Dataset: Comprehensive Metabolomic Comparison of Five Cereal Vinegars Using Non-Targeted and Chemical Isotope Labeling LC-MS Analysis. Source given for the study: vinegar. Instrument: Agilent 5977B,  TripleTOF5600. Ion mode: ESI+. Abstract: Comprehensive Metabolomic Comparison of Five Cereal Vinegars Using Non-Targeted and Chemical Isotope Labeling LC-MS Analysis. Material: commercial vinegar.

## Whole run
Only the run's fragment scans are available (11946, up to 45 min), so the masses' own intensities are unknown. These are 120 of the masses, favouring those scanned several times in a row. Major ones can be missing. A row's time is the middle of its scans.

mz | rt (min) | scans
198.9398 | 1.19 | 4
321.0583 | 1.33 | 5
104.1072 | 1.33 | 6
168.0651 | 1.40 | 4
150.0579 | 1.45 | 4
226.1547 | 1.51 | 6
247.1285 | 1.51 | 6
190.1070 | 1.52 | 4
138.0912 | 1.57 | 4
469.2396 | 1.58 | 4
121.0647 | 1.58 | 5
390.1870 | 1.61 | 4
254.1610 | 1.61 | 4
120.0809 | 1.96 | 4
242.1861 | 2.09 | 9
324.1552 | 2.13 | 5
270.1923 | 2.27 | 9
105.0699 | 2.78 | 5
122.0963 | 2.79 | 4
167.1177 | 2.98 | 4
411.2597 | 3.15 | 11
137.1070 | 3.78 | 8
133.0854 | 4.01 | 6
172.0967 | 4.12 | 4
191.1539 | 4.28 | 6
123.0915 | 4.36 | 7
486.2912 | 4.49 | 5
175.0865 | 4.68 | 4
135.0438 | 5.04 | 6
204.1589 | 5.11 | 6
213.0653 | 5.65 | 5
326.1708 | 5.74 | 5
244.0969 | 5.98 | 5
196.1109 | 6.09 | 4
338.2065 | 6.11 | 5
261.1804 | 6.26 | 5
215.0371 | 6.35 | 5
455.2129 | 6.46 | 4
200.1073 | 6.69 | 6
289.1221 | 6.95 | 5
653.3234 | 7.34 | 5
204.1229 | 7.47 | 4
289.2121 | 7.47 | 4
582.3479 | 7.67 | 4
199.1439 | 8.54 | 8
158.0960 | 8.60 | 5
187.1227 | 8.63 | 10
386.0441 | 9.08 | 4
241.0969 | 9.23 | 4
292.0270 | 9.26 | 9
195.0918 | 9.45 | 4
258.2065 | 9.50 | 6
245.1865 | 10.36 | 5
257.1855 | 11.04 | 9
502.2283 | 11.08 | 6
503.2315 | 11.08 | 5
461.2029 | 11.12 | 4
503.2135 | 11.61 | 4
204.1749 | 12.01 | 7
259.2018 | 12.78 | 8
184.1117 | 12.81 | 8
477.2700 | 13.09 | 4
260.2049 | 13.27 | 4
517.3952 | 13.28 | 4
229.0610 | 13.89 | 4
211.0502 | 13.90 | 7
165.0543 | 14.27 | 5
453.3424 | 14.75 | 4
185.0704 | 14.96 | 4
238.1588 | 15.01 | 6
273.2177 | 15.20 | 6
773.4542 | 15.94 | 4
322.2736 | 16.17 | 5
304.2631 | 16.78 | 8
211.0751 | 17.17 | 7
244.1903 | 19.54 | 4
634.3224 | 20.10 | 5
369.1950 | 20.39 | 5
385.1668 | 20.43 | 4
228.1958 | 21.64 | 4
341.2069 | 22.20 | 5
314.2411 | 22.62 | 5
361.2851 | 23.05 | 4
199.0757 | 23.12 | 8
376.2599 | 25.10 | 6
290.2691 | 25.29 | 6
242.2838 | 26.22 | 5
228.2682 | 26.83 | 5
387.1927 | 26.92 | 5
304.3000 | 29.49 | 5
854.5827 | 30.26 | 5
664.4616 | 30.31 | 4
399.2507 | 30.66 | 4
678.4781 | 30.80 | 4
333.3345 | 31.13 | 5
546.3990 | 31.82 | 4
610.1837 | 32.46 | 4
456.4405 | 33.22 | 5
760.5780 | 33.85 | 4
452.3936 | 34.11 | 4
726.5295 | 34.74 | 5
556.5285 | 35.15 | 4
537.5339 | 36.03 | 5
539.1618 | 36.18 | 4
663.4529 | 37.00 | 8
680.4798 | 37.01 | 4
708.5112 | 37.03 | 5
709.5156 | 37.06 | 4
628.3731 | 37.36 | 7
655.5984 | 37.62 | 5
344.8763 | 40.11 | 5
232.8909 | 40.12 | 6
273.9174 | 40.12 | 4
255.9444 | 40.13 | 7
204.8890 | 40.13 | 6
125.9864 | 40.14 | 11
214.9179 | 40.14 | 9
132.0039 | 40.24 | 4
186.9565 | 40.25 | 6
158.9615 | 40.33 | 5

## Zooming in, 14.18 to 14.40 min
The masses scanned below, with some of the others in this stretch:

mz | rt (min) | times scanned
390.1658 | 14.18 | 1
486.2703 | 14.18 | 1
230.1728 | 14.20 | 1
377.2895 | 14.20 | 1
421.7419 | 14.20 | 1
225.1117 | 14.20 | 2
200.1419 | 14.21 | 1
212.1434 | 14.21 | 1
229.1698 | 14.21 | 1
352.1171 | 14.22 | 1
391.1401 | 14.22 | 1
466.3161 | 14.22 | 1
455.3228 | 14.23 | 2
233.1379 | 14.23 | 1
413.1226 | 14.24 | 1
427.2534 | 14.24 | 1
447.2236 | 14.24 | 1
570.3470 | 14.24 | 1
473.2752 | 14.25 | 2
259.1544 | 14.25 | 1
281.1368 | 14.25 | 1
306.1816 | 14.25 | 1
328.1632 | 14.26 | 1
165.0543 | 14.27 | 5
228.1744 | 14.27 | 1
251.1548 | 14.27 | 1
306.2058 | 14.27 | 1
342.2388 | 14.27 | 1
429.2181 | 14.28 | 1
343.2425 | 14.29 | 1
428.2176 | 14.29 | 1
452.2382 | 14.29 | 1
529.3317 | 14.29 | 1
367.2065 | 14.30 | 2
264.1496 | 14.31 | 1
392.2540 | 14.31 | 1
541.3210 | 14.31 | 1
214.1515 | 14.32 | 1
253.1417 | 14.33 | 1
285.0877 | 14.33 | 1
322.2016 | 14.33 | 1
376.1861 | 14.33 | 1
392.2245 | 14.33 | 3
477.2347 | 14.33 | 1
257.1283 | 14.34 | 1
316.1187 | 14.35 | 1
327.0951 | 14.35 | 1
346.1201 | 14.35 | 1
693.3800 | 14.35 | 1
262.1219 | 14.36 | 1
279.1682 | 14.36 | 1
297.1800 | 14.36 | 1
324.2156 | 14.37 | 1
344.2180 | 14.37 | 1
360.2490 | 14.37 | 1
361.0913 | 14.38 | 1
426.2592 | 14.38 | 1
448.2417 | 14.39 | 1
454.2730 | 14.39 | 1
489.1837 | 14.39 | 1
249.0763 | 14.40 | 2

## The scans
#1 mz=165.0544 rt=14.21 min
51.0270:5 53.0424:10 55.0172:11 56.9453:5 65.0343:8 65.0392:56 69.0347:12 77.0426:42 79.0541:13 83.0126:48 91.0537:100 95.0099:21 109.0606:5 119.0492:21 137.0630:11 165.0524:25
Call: Composition C9H9O3+; not identified further. Estimated probability 1.00.
Assigned peaks: 119.0492 C8H7O+ loss of CH2O2 | 91.0537 C7H7+ loss of C2H2O3 | 83.0126 C4H3O2+ loss of C5H6O | 79.0541 C6H7+ loss of C3H2O3 | 69.0347 C4H5O+ loss of C5H4O2 | 65.0392 C5H5+ | 55.0172 C3H3O+

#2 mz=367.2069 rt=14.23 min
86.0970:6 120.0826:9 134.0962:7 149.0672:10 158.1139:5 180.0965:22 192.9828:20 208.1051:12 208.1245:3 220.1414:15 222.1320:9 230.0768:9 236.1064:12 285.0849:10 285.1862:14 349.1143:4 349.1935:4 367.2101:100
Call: Fragments with one fitting formula: 134.0962 C9H12N+, 86.0970 C5H12N+. Often a marker: 86.0970 (leucine or isoleucine immonium); isomers are possible.

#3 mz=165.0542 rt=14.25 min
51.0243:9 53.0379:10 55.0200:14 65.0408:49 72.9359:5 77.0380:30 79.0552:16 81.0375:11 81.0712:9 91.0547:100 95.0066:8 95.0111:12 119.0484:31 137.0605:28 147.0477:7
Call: Composition C9H9O3+; not identified further. Estimated probability 0.99.
Assigned peaks: 137.0605 C8H9O2+ loss of CO | 119.0484 C8H7O+ loss of CH2O2 | 91.0547 C7H7+ loss of C2H2O3 | 81.0712 C6H9+ loss of C3O3 | 79.0552 C6H7+ loss of C3H2O3 | 77.0380 C6H5+ loss of C3H4O3 | 53.0379 C4H5+

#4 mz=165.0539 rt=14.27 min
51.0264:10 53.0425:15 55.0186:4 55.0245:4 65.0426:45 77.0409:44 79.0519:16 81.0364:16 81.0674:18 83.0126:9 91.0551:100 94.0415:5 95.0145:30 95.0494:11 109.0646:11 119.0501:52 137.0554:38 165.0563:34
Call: Composition C9H9O3+; not identified further.

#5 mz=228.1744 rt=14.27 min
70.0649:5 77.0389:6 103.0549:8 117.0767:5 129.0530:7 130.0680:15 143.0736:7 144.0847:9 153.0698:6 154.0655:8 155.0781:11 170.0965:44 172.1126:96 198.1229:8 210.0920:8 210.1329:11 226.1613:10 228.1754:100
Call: Mass differences fit C4H8 to 172.1126. Fragments with one fitting formula: 172.1126 C12H14N+, 170.0965 C12H12N+, 103.0549 C8H7+, 77.0389 C6H5+, 70.0649 C4H8N+. Formula candidates: C16H22N+ 0.49.

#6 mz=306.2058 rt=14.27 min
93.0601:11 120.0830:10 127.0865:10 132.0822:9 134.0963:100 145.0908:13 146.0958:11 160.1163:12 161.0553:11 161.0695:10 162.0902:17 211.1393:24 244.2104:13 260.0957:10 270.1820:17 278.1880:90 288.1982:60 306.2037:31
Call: Ion C18H28NO3+, likely [M+H]+ of C18H27NO3; structure open. Estimated probability 0.79.
Assigned peaks: 306.2037 C18H28NO3+ (precursor) | 288.1982 C18H26NO2+ loss of H2O | 278.1880 C17H26O3+• | 146.0958 C10H12N+ | 134.0963 C9H12N+ | 132.0822 C9H10N+

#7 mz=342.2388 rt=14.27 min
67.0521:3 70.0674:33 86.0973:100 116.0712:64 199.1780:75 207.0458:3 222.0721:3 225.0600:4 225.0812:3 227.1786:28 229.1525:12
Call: Ion C17H32N3O4+, likely [M+H]+ of C17H31N3O4; structure open. This scan alone may not settle the call. Estimated probability 0.79.
Assigned peaks: 116.0712 C5H10NO2+ | 86.0973 C5H12N+
Ranked candidates for C17H31N3O4 [M+H]+: Ile-Ile-Pro, CCC(C)C(N)C(=O)NC(C(=O)N1CCCC1C(=O)O)C(C)CC: 17% | Ile-Leu-Pro, CCC(C)C(N)C(=O)NC(CC(C)C)C(=O)N1CCCC1C(=O)O: 17% | Leu-Ile-Pro, CCC(C)C(NC(=O)C(N)CC(C)C)C(=O)N1CCCC1C(=O)O: 12% | Leu-Leu-Pro, CC(C)CC(N)C(=O)NC(CC(C)C)C(=O)N1CCCC1C(=O)O: 10% | none of these: 44%

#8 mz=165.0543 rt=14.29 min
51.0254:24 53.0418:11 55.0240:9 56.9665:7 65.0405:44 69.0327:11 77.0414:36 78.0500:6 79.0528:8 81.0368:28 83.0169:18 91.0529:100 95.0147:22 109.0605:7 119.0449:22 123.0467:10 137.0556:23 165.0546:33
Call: Composition C9H9O3+; not identified further. This scan alone may not settle the call.

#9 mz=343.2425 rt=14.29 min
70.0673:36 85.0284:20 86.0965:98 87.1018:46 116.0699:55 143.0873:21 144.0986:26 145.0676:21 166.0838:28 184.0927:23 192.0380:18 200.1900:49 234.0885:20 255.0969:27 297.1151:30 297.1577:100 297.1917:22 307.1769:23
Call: Fragments with one fitting formula: 116.0699 C5H10NO2+, 86.0965 C5H12N+, 85.0284 C4H5O2+. Often a marker: 86.0965 (leucine or isoleucine immonium); isomers are possible.

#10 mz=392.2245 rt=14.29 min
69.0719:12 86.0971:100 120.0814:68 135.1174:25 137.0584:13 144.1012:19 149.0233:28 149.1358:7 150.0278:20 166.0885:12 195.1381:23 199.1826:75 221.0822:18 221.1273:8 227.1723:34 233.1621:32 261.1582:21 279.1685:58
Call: Fragments with one fitting formula: 135.1174 C10H15+, 120.0814 C8H10N+, 86.0971 C5H12N+. Often a marker: 120.0814 (phenylalanine immonium), 86.0971 (leucine or isoleucine immonium); isomers are possible.

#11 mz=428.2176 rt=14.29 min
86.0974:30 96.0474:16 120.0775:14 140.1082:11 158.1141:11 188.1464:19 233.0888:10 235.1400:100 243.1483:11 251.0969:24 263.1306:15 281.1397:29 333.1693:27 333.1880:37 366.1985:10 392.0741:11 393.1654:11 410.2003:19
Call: Fragments with one fitting formula: 140.1082 C8H14NO+, 86.0974 C5H12N+. Often a marker: 86.0974 (leucine or isoleucine immonium); isomers are possible.

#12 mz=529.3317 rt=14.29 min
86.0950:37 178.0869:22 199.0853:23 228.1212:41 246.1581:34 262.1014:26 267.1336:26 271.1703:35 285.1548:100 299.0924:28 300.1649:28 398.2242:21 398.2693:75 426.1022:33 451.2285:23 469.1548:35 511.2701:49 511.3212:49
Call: Mass differences fit H2O to 511.3212.

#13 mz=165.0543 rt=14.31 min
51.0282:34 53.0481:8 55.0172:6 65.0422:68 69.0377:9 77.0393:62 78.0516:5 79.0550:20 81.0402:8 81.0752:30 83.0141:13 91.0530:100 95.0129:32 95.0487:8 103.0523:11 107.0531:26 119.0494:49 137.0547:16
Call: Composition C9H9O3+; not identified further.

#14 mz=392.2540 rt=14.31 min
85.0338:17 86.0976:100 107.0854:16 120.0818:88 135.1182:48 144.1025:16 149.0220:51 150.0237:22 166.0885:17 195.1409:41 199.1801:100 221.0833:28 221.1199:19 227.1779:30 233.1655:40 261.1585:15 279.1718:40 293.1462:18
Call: [M+H]+ of C21H33N3O4; a weak lead is Leu-Leu-Phe, CC(C)CC(N)C(=O)NC(CC(C)C)C(=O)NC(Cc1ccccc1)C(=O)O or something close to it. This scan alone may not settle the call. Estimated probability 0.51.
Assigned peaks: 279.1718 C15H23N2O3+ | 261.1585 C15H21N2O2+ | 233.1655 C14H21N2O+ | 199.1801 C11H23N2O+ | 144.1025 C7H14NO2+ | 135.1182 C10H15+ | 120.0818 C8H10N+ | 107.0854 C8H11+ | 86.0976 C5H12N+
Ranked candidates for C21H33N3O4 [M+H]+: Leu-Leu-Phe, CC(C)CC(N)C(=O)NC(CC(C)C)C(=O)NC(Cc1ccccc1)C(=O)O: 19% | Leu-Ile-Phe, CCC(C)C(NC(=O)C(N)CC(C)C)C(=O)NC(Cc1ccccc1)C(=O)O: 8% | Ile-Leu-Phe, CCC(C)C(N)C(=O)NC(CC(C)C)C(=O)NC(Cc1ccccc1)C(=O)O: 5% | Ile-Ile-Phe, CCC(C)C(N)C(=O)NC(C(=O)NC(Cc1ccccc1)C(=O)O)C(C)CC: 5% | none of these: 63%

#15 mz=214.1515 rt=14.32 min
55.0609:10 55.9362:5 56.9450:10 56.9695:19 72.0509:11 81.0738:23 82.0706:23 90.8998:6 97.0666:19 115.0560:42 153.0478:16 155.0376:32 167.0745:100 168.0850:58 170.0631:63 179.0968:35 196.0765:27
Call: Composition C12H21O3+; not identified further. What was isolated is the M+1 isotope of that ion.

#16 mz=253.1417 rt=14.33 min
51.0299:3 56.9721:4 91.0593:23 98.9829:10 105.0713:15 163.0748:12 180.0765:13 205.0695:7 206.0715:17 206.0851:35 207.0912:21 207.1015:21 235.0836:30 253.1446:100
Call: Mass differences fit C2H6O to 207.1015.

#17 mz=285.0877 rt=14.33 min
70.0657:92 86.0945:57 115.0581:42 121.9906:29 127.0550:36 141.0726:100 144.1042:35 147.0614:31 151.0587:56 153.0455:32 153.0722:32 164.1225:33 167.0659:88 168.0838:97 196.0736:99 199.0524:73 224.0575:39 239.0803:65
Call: Mass differences fit C5H8O4 to 153.0455. Fragments with one fitting formula: 127.0550 C10H7+, 70.0657 C4H8N+. Often a marker: 70.0657 (proline immonium); isomers are possible.

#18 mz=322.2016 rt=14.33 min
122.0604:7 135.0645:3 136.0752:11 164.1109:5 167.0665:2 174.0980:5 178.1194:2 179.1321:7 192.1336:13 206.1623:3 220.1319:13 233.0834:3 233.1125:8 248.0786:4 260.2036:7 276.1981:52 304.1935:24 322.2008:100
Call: Ion C18H28NO4+, likely [M+H]+ of C18H27NO4; structure open. Estimated probability 0.78.
Assigned peaks: 322.2008 C18H28NO4+ (precursor) | 304.1935 C18H26NO3+ loss of H2O | 276.1981 C17H26NO2+ loss of CH2O2 | 179.1321 C11H17NO+• | 136.0752 C8H10NO+ | 135.0645 C5H11O4+ | 122.0604 C7H8NO+

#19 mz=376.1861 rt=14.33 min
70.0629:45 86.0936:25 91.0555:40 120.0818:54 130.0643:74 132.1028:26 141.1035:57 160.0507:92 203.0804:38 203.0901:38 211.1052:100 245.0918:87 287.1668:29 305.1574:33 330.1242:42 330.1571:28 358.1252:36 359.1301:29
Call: Fragments with one fitting formula: 141.1035 C7H13N2O+, 132.1028 C6H14NO2+, 120.0818 C8H10N+, 91.0555 C7H7+. Often a marker: 120.0818 (phenylalanine immonium), 91.0555 (benzyl or tropylium); isomers are possible.

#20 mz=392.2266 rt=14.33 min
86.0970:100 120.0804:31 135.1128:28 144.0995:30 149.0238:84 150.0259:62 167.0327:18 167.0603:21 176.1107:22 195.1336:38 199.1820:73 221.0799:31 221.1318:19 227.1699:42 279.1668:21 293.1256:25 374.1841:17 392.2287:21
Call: Fragments with one fitting formula: 135.1128 C5H15N2O2+, 86.0970 C5H12N+. Often a marker: 86.0970 (leucine or isoleucine immonium); isomers are possible.

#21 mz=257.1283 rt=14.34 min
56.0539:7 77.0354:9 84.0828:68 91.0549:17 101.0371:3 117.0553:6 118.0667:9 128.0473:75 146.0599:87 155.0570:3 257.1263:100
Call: Fragments with one fitting formula: 91.0549 C7H7+. Often a marker: 91.0549 (benzyl or tropylium); isomers are possible.

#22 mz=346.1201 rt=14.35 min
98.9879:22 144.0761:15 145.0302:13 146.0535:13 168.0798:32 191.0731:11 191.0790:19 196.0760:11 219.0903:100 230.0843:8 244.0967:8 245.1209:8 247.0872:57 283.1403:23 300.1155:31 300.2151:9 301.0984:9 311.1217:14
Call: Mass differences fit CH2O2 to 300.1155. Fragments with one fitting formula: 144.0761 C5H10N3O2+.

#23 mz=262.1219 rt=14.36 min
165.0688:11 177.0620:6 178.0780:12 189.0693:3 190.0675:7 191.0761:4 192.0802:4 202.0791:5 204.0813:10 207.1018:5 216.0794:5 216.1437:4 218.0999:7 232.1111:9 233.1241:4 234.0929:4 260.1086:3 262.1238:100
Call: Best ion formula, uncertain: C18H16NO+.

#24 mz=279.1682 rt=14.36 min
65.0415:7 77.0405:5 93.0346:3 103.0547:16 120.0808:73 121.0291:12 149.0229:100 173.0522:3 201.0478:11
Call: Ion C15H23N2O3+, likely [M+H]+ of C15H22N2O3; structure open. Estimated probability 1.00.
Assigned peaks: 149.0229 C8H5O3+ | 121.0291 C7H5O2+ | 120.0808 C8H10N+ | 103.0547 C8H7+
Ranked candidates for C15H22N2O3 [M+H]+: H-Leu-Phe-OH, CC(C)CC(N)C(=O)NC(Cc1ccccc1)C(=O)O: 5% | H-Phe-Leu-OH, CC(C)CC(NC(=O)C(N)Cc1ccccc1)C(=O)O: 5% | none of these: 90%

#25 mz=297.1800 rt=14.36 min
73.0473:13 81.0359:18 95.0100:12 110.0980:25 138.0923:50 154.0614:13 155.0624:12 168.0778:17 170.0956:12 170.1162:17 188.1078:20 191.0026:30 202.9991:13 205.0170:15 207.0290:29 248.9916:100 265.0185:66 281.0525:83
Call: Reads as siloxane background ion. This scan alone may not settle the call. Estimated probability 0.93.

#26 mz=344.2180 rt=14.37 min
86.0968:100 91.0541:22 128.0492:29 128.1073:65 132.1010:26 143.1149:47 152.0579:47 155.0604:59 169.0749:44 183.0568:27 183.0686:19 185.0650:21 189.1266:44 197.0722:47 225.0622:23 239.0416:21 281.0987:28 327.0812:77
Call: Best ion formula, uncertain: C16H30N3O5+. Estimated probability 0.54.
Assigned peaks: 183.0686 C12H9NO+• | 183.0568 C11H7N2O+ | 169.0749 C8H11NO3+• | 155.0604 C10H7N2+ | 152.0579 C7H8N2O2+• | 128.1073 C7H14NO+ | 128.0492 C9H6N+ | 91.0541 C7H7+ | 86.0968 C5H12N+

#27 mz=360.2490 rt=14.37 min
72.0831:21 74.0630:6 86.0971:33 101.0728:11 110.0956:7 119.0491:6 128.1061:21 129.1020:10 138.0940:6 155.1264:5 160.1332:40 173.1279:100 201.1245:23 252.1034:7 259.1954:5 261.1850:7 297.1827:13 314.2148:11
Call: Ion C17H34N3O5+, likely [M+H]+ of C17H33N3O5; structure open. Estimated probability 0.95. Class: Polypeptides.
Assigned peaks: 297.1827 C15H25N2O4+ | 201.1245 C9H17N2O3+ | 173.1279 C8H17N2O2+ | 160.1332 C8H18NO2+ | 129.1020 C6H13N2O+ | 119.0491 C8H7O+ | 110.0956 C7H12N+ | 86.0971 C5H12N+

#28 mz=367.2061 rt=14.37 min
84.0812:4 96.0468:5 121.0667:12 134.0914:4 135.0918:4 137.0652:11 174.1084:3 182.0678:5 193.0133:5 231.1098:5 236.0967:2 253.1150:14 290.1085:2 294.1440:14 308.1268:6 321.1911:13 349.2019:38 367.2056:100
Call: Fragments with one fitting formula: 135.0918 C8H11N2+, 84.0812 C5H10N+.

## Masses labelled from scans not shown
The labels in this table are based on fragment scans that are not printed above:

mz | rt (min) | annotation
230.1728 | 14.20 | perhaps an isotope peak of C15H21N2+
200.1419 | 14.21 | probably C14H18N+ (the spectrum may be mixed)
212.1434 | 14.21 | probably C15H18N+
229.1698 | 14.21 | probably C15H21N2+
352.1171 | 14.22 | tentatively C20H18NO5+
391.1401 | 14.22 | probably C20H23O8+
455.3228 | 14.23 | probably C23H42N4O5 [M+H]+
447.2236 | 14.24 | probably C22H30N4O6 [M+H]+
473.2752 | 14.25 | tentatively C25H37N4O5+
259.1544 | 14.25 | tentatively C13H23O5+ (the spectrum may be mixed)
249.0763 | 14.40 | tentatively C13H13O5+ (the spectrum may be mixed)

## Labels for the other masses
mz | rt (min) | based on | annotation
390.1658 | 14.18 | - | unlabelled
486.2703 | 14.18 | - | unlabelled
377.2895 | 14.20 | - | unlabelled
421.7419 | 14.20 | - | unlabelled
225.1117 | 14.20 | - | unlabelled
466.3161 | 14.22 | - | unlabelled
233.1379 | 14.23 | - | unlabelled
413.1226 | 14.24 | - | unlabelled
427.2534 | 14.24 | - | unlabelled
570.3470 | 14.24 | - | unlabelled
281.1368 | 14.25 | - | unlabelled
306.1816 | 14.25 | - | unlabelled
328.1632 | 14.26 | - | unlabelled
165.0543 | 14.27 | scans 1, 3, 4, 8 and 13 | C9H9O3+
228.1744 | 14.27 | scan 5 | unlabelled
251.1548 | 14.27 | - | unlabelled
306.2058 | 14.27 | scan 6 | probably C18H27NO3 [M+H]+
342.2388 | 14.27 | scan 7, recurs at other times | probably C17H31N3O4 [M+H]+ (perhaps background, or a peak's tail)
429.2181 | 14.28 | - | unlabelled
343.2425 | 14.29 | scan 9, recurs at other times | unlabelled (perhaps background, or a peak's tail)
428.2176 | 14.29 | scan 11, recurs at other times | unlabelled (perhaps background, or a peak's tail)
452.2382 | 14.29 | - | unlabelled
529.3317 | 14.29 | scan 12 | unlabelled
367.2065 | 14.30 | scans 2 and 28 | unlabelled
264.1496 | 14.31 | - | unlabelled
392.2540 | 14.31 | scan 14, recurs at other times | tentatively Leu-Leu-Phe or an isomer, C21H33N3O4 [M+H]+ (perhaps background, or a peak's tail)
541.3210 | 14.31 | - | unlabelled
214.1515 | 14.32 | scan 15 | perhaps an isotope peak of C12H21O3+
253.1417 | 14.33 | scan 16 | unlabelled
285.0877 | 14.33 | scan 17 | unlabelled
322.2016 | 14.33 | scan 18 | probably C18H27NO4 [M+H]+
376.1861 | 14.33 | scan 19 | unlabelled
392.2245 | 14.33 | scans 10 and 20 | unlabelled
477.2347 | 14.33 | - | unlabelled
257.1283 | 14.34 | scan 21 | unlabelled
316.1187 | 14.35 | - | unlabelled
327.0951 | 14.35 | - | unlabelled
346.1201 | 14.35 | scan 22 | unlabelled
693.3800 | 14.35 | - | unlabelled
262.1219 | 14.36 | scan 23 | tentatively C18H16NO+
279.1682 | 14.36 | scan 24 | probably C15H22N2O3 [M+H]+
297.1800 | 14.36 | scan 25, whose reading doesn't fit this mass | unlabelled
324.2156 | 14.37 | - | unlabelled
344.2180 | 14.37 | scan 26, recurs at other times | tentatively C16H30N3O5+ (perhaps background, or a peak's tail)
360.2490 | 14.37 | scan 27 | probably C17H33N3O5 [M+H]+
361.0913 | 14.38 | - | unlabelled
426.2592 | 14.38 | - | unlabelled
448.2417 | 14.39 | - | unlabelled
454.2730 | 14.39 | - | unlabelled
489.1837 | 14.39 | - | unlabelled